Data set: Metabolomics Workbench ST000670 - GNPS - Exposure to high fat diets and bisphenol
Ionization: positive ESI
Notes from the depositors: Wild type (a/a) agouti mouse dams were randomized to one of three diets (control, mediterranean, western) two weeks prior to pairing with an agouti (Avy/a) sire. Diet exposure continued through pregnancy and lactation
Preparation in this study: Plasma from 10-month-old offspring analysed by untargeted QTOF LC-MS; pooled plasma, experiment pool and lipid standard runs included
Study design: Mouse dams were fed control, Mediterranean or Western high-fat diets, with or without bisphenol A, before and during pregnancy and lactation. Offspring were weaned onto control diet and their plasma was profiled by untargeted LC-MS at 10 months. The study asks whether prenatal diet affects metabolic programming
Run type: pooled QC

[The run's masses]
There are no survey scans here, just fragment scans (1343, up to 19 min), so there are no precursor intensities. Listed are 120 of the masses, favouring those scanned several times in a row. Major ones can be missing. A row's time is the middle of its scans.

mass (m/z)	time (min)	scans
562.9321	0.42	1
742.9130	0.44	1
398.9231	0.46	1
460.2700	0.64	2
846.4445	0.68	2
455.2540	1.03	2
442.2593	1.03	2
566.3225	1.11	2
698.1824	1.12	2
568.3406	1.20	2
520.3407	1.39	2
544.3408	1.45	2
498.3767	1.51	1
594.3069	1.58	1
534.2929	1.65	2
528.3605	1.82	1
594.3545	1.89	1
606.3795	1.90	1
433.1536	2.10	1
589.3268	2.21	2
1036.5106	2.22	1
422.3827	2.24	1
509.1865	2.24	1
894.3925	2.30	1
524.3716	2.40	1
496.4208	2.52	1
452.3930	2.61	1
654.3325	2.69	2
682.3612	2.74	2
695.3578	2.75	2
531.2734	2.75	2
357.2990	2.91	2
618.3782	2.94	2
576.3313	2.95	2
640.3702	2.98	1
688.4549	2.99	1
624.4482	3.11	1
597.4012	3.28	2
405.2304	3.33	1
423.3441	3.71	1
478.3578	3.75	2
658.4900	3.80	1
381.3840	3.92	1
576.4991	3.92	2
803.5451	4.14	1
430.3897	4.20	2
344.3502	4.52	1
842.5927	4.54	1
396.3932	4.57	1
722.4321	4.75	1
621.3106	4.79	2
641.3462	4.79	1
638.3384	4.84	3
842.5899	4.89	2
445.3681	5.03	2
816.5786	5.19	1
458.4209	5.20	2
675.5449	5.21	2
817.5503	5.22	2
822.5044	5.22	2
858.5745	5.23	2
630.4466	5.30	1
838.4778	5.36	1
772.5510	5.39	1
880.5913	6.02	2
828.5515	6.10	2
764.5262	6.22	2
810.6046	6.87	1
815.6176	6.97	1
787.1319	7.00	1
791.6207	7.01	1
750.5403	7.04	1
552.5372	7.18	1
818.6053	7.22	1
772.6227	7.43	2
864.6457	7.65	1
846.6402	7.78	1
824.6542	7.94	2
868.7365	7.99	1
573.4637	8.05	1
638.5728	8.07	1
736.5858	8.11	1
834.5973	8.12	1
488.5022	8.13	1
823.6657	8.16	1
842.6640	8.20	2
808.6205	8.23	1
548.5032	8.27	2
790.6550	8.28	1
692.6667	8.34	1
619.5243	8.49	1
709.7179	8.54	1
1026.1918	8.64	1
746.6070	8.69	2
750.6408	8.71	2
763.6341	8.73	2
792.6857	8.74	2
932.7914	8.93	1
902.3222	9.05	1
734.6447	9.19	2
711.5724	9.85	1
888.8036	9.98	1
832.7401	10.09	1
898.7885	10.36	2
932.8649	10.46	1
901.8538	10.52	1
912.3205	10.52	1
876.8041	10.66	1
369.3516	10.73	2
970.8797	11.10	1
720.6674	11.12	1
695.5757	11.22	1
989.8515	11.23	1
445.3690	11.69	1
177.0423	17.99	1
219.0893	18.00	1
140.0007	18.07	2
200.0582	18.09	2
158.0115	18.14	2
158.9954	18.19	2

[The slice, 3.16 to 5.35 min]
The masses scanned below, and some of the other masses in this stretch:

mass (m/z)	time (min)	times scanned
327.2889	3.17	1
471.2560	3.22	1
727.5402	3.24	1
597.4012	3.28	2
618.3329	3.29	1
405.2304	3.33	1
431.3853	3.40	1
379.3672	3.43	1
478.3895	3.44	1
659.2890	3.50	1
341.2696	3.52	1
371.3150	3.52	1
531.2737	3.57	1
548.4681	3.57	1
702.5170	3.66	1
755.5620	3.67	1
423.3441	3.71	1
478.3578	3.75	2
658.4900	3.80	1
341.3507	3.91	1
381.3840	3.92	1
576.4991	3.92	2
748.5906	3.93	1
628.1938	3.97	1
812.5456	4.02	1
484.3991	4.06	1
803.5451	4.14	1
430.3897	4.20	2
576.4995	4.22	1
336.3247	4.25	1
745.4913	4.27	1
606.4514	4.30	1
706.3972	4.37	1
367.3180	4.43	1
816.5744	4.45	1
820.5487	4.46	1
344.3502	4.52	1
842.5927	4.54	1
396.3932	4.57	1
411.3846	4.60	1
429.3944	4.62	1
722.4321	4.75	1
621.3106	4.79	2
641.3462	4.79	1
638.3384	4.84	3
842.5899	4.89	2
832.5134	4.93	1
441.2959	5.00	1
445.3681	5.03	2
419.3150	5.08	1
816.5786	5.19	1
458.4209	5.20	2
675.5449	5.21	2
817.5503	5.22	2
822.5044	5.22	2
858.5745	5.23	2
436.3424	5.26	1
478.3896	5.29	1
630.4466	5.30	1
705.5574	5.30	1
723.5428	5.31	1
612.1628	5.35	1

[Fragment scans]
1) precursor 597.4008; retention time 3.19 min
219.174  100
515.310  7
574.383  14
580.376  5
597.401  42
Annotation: Best ion formula, uncertain: C34H53N4O5+.
Annotated peaks:
219.174 C15H23O+
580.376 C34H50N3O5+
597.401 precursor
Possible structures for C34H49N3O5 [M+NH4]+ (probability):
Cn1c(=O)n(Cc2cc(C(C)(C)C)c(O)c(C(C)(C)C)c2)c(=O)n(Cc2cc(C(C)(C)C)c(O)c(C(C)(C)C)c2)c1=O, p=50%
other, p=50%

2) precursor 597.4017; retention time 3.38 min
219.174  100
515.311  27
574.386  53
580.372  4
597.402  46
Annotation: Best ion formula, uncertain: C34H53N4O5+.
Annotated peaks:
219.174 C15H23O+
580.372 C34H50N3O5+
597.402 precursor
Possible structures for C34H49N3O5 [M+NH4]+ (probability):
Cn1c(=O)n(Cc2cc(C(C)(C)C)c(O)c(C(C)(C)C)c2)c(=O)n(Cc2cc(C(C)(C)C)c(O)c(C(C)(C)C)c2)c1=O, p=50%
other, p=50%

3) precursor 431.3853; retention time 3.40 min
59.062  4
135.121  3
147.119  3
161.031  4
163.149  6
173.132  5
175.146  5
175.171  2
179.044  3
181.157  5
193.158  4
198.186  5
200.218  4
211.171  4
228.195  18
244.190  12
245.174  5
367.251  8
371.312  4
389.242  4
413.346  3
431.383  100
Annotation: Low-mass fragments fit 163.149 C12H19+.

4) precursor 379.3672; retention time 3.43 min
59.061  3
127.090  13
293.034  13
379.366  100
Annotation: Best ion formula, uncertain: C24H47N2O+. This scan alone may not settle the call.

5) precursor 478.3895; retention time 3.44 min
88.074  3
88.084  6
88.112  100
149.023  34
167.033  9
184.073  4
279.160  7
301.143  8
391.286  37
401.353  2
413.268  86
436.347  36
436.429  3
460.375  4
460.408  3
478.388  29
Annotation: Best ion formula, uncertain: C29H52NO4+. This scan alone may not settle the call.
Annotated peaks:
88.112 C5H14N+
149.023 C8H5O3+
167.033 C8H7O4+
279.160 C16H23O4+
391.286 C24H39O4+
478.388 precursor

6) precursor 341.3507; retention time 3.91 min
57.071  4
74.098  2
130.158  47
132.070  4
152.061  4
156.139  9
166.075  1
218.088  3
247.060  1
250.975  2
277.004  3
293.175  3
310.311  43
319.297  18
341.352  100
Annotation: Ion C21H45N2O+, likely [M+H]+ of C21H44N2O; structure open. This scan alone may not settle the call.
Annotated peaks:
57.071 C4H9+
130.158 C8H20N+
156.139 C9H18NO+
310.311 C20H40NO+
341.352 precursor
Possible structures for C21H44N2O [M+H]+ (probability):
1,1-dibutyl-3-dodecylurea, CCCCCCCCCCCCNC(=O)N(CCCC)CCCC, p=29%
other, p=71%

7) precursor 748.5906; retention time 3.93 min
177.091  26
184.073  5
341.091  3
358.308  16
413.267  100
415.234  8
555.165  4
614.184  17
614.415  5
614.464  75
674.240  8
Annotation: Tentative formulas, best first: C41H83NO8P+ 0.19.

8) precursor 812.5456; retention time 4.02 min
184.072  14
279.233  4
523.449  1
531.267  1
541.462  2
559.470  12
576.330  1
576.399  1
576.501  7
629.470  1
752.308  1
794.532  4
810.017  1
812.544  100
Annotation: Best ion formula, uncertain: C44H79NO10P+.
Annotated peaks:
184.072 C5H15NO4P+
279.233 C18H31O2+
541.462 C36H61O3+
559.470 C36H63O4+
576.330 C28H51NO9P+
576.501 C36H66NO4+
794.532 C44H77NO9P+
812.544 precursor

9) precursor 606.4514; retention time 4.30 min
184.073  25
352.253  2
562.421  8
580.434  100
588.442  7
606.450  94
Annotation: Ion C32H65NO7P+, likely [M+H]+ of C32H64NO7P; structure open. Likely class: Glycerophospholipids.
Annotated peaks:
184.073 C5H15NO4P+
562.421 C30H61NO6P+
580.434 C30H63NO7P+
588.442 C32H63NO6P+
606.450 precursor

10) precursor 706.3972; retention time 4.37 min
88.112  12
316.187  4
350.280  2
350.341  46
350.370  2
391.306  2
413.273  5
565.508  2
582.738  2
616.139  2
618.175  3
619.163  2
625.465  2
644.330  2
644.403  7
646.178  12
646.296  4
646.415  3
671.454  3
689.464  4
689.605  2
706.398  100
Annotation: Tentative formulas, best first: C41H56NO9+ 0.10. Low-mass fragments fit 88.112 C5H14N+.

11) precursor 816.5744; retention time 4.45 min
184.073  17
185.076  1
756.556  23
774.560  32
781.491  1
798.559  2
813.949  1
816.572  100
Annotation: Tentatively the lipid PS 38:2 (C44H82NO10P, [M+H]+).
Annotated peaks:
184.073 C5H15NO4P+
756.556 C42H79NO8P+
774.560 C42H81NO9P+
798.559 C44H81NO9P+
816.572 precursor

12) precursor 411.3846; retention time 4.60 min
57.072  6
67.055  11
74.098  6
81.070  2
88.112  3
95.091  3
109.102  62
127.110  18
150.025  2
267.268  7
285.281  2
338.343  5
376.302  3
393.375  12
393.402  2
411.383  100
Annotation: Ion formula C26H51O3+; adduct and structure open. Likely class: Fatty Acyls.
Annotated peaks:
67.055 C5H7+
109.102 C8H13+
127.110 C8H15O+
267.268 C18H35O+
393.375 C26H49O2+
411.383 precursor

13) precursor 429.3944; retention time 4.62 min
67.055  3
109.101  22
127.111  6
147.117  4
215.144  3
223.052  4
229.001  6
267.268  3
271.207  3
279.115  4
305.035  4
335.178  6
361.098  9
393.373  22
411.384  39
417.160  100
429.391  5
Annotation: Best ion formula, uncertain: C26H53O4+. Much of the strong signal is not assigned to this ion.

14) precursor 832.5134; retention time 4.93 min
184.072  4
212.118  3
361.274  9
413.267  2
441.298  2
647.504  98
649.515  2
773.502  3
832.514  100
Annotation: PS 40:8, C46H74NO10P, [M+H]+; phosphatidylserine by its class-specific fragments.
Annotated peaks:
361.274 C23H37O3+
832.514 precursor

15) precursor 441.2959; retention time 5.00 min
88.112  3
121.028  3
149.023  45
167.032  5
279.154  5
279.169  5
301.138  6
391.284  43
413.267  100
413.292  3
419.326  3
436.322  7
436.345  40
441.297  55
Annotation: Ion formula C26H42NaO4+; adduct and structure open. This ion alone may not settle the call.
Annotated peaks:
149.023 C8H5O3+
167.032 C6H8NaO4+
413.267 C24H38NaO4+
441.297 precursor

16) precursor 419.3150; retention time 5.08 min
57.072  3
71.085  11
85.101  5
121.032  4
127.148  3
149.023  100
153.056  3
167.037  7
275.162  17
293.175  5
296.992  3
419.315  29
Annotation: Likely Diisononyl phthalate, CC(C)CCCCCCOC(=O)c1ccccc1C(=O)OCCCCCCC(C)C or a close isomer (C26H42O4, [M+H]+). Likely class: Benzene and substituted derivatives.
Annotated peaks:
71.085 C5H11+
85.101 C6H13+
149.023 C8H5O3+
275.162 C17H23O3+
293.175 C17H25O4+
419.315 precursor

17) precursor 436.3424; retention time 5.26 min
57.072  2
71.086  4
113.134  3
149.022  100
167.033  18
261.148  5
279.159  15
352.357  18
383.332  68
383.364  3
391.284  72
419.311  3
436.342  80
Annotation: Best ion formula, uncertain: C26H46NO4+.
Annotated peaks:
149.022 C8H5O3+
167.033 C8H7O4+
279.159 C16H23O4+
352.357 C23H46NO+
391.284 C24H39O4+
436.342 precursor

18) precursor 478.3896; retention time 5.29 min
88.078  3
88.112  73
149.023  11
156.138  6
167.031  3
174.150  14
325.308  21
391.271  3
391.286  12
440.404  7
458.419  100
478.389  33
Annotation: Best ion formula, uncertain: C29H52NO4+. Likely class: Steroids and steroid derivatives. This scan alone may not settle the call.
Annotated peaks:
88.112 C5H14N+
149.023 C8H5O3+
156.138 C9H18NO+
174.150 C9H20NO2+
325.308 C21H41O2+
391.286 C24H39O4+
478.389 precursor

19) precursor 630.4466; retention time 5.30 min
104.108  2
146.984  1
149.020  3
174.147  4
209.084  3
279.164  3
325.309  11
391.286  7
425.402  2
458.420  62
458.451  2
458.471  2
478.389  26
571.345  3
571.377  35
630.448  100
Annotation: Ion C32H66NNaO7P+, likely [M+Na]+ of C32H66NO7P; structure open. Likely class: Glycerophospholipids.
Annotated peaks:
325.309 C21H41O2+
458.420 C27H56NO4+
571.377 C29H57NaO7P+
630.448 precursor

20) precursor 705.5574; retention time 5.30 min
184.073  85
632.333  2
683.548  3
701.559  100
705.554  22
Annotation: Best ion formula, uncertain: C38H78N2O7P+.

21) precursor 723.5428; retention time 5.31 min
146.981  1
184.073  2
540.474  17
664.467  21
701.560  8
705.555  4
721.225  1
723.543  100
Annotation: Ion C39H77N2NaO6P+, likely [M+Na]+ of C39H77N2O6P; structure open. Likely class: Sphingolipids.
Annotated peaks:
664.467 C36H68NNaO6P+
723.543 precursor

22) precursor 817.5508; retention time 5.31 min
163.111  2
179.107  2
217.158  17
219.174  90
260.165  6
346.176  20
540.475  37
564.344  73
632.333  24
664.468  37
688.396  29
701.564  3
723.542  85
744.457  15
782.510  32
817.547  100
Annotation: Best ion formula, uncertain: C48H73N4O7+. Likely class: Benzene and substituted derivatives. This scan alone may not settle the call.
Annotated peaks:
217.158 C15H21O+
219.174 C15H23O+
260.165 C16H22NO2+
346.176 C18H24N3O4+
564.344 C33H46N3O5+
632.333 C36H46N3O7+
688.396 C40H54N3O7+
744.457 C44H62N3O7+
782.510 C48H68N3O6+
817.547 precursor

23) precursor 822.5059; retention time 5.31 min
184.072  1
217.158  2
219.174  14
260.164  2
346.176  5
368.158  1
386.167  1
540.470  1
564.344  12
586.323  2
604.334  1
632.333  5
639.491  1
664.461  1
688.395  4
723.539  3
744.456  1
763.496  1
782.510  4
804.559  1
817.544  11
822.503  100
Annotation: Best ion formula, uncertain: C48H69N3NaO7+.
Annotated peaks:
586.323 C33H45N3NaO5+
744.456 C42H63N3NaO7+
822.503 precursor
Possible structures for C48H69N3O7 [M+Na]+ (probability):
CC(C)(C)c1cc(Cn2c(=O)n(Cc3cc(C(C)(C)C)c(O)c(C(C)(C)C)c3)c(=O)n(C(O)c3cc(C(C)(C)C)c(O)c(C(C)(C)C)c3)c2=O)cc(C(C)(C)C)c1O (in silico), p=5%
CC(C)(C)c1cc(Cn2c(=O)n(Cc3cc(C(C)(C)C)c(O)c(C(C)(C)C)c3)c(=O)n(Cc3cc(C(C)(C)C)c(O)c(C(C)(C)CO)c3)c2=O)cc(C(C)(C)C)c1O (in silico), p=5%
CC(C)(C)c1cc(Cn2c(=O)n(Cc3cc(C(C)(C)C)c(O)c(C(C)(C)C)c3)c(=O)n(Cc3cc(C(C)(C)C)c(O)c(C(C)(C)C)c3O)c2=O)cc(C(C)(C)C)c1O (in silico), p=3%
other, p=87%

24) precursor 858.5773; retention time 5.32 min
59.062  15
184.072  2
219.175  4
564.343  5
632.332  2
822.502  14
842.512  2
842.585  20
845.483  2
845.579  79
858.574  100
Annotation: Best ion formula, uncertain: C50H76N5O7+. This ion alone may not settle the call.

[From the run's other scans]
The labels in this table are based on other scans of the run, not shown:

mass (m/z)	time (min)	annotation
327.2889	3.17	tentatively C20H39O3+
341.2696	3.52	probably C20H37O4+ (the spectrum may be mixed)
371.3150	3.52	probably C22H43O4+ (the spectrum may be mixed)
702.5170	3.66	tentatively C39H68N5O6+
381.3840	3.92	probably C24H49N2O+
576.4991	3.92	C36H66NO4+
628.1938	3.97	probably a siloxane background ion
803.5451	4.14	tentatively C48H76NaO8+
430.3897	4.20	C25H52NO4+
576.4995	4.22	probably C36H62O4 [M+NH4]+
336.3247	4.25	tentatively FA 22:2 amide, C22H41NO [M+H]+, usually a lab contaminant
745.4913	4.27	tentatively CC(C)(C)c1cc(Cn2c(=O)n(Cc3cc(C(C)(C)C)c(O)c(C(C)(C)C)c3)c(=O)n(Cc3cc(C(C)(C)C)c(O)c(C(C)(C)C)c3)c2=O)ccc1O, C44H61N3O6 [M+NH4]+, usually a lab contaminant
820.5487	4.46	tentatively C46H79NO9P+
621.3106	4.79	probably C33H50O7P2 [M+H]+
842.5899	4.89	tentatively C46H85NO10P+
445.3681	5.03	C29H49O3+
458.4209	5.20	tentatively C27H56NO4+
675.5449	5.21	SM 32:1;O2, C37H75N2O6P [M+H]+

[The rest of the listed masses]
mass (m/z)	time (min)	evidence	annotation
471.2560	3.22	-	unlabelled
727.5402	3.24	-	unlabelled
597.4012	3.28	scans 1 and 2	tentatively C34H53N4O5+
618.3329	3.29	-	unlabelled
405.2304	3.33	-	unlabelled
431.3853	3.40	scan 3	unlabelled
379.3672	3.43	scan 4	tentatively C24H47N2O+
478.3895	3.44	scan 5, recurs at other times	tentatively C29H52NO4+ (perhaps background, or a peak's tail)
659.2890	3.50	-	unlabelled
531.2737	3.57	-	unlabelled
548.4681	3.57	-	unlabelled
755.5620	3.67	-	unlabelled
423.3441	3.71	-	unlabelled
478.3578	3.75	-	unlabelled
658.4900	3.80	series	likely a PEG-type polymer or detergent, one of a series with steps of C2H4O
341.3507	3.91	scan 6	probably C21H44N2O [M+H]+
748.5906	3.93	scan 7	unlabelled
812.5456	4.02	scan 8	tentatively C44H79NO10P+
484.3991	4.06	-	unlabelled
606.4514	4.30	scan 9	probably C32H64NO7P [M+H]+
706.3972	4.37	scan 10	unlabelled
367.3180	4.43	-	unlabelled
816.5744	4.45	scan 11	tentatively PS 38:2, C44H82NO10P [M+H]+
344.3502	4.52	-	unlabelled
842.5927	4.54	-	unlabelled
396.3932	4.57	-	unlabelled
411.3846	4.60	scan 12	C26H51O3+
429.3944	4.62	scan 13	tentatively C26H53O4+ (the spectrum may be mixed)
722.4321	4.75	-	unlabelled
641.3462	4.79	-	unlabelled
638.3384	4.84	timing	probably [M+NH4]+ of the molecule that gives 621.3106 (C33H50O7P2)
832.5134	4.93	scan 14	PS 40:8, C46H74NO10P [M+H]+
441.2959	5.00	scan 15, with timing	probably [M+Na]+ of the molecule that gives 419.3150 (likely Diisononyl phthalate or an isomer), usually a lab contaminant
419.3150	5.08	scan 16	likely Diisononyl phthalate or an isomer, C26H42O4 [M+H]+, usually a lab contaminant
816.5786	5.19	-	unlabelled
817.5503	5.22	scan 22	tentatively C48H73N4O7+
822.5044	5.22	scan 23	tentatively C48H69N3NaO7+
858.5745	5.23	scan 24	tentatively C50H76N5O7+
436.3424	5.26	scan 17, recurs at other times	tentatively C26H46NO4+ (perhaps background, or a peak's tail)
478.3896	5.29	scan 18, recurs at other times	tentatively C29H52NO4+ (perhaps background, or a peak's tail)
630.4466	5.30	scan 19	probably C32H66NO7P [M+Na]+
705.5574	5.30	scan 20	tentatively C38H78N2O7P+
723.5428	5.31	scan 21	probably C39H77N2O6P [M+Na]+
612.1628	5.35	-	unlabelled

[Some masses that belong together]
- At 4.79 min, 2 masses probably come from one molecule, C33H50O7P2: 621.3106 [M+H]+ and 638.3384 [M+NH4]+.
- At 5.08 min, 2 masses probably come from one molecule, likely Diisononyl phthalate or an isomer (C26H42O4), usually a lab contaminant: 419.3150 [M+H]+ and 441.2959 [M+Na]+.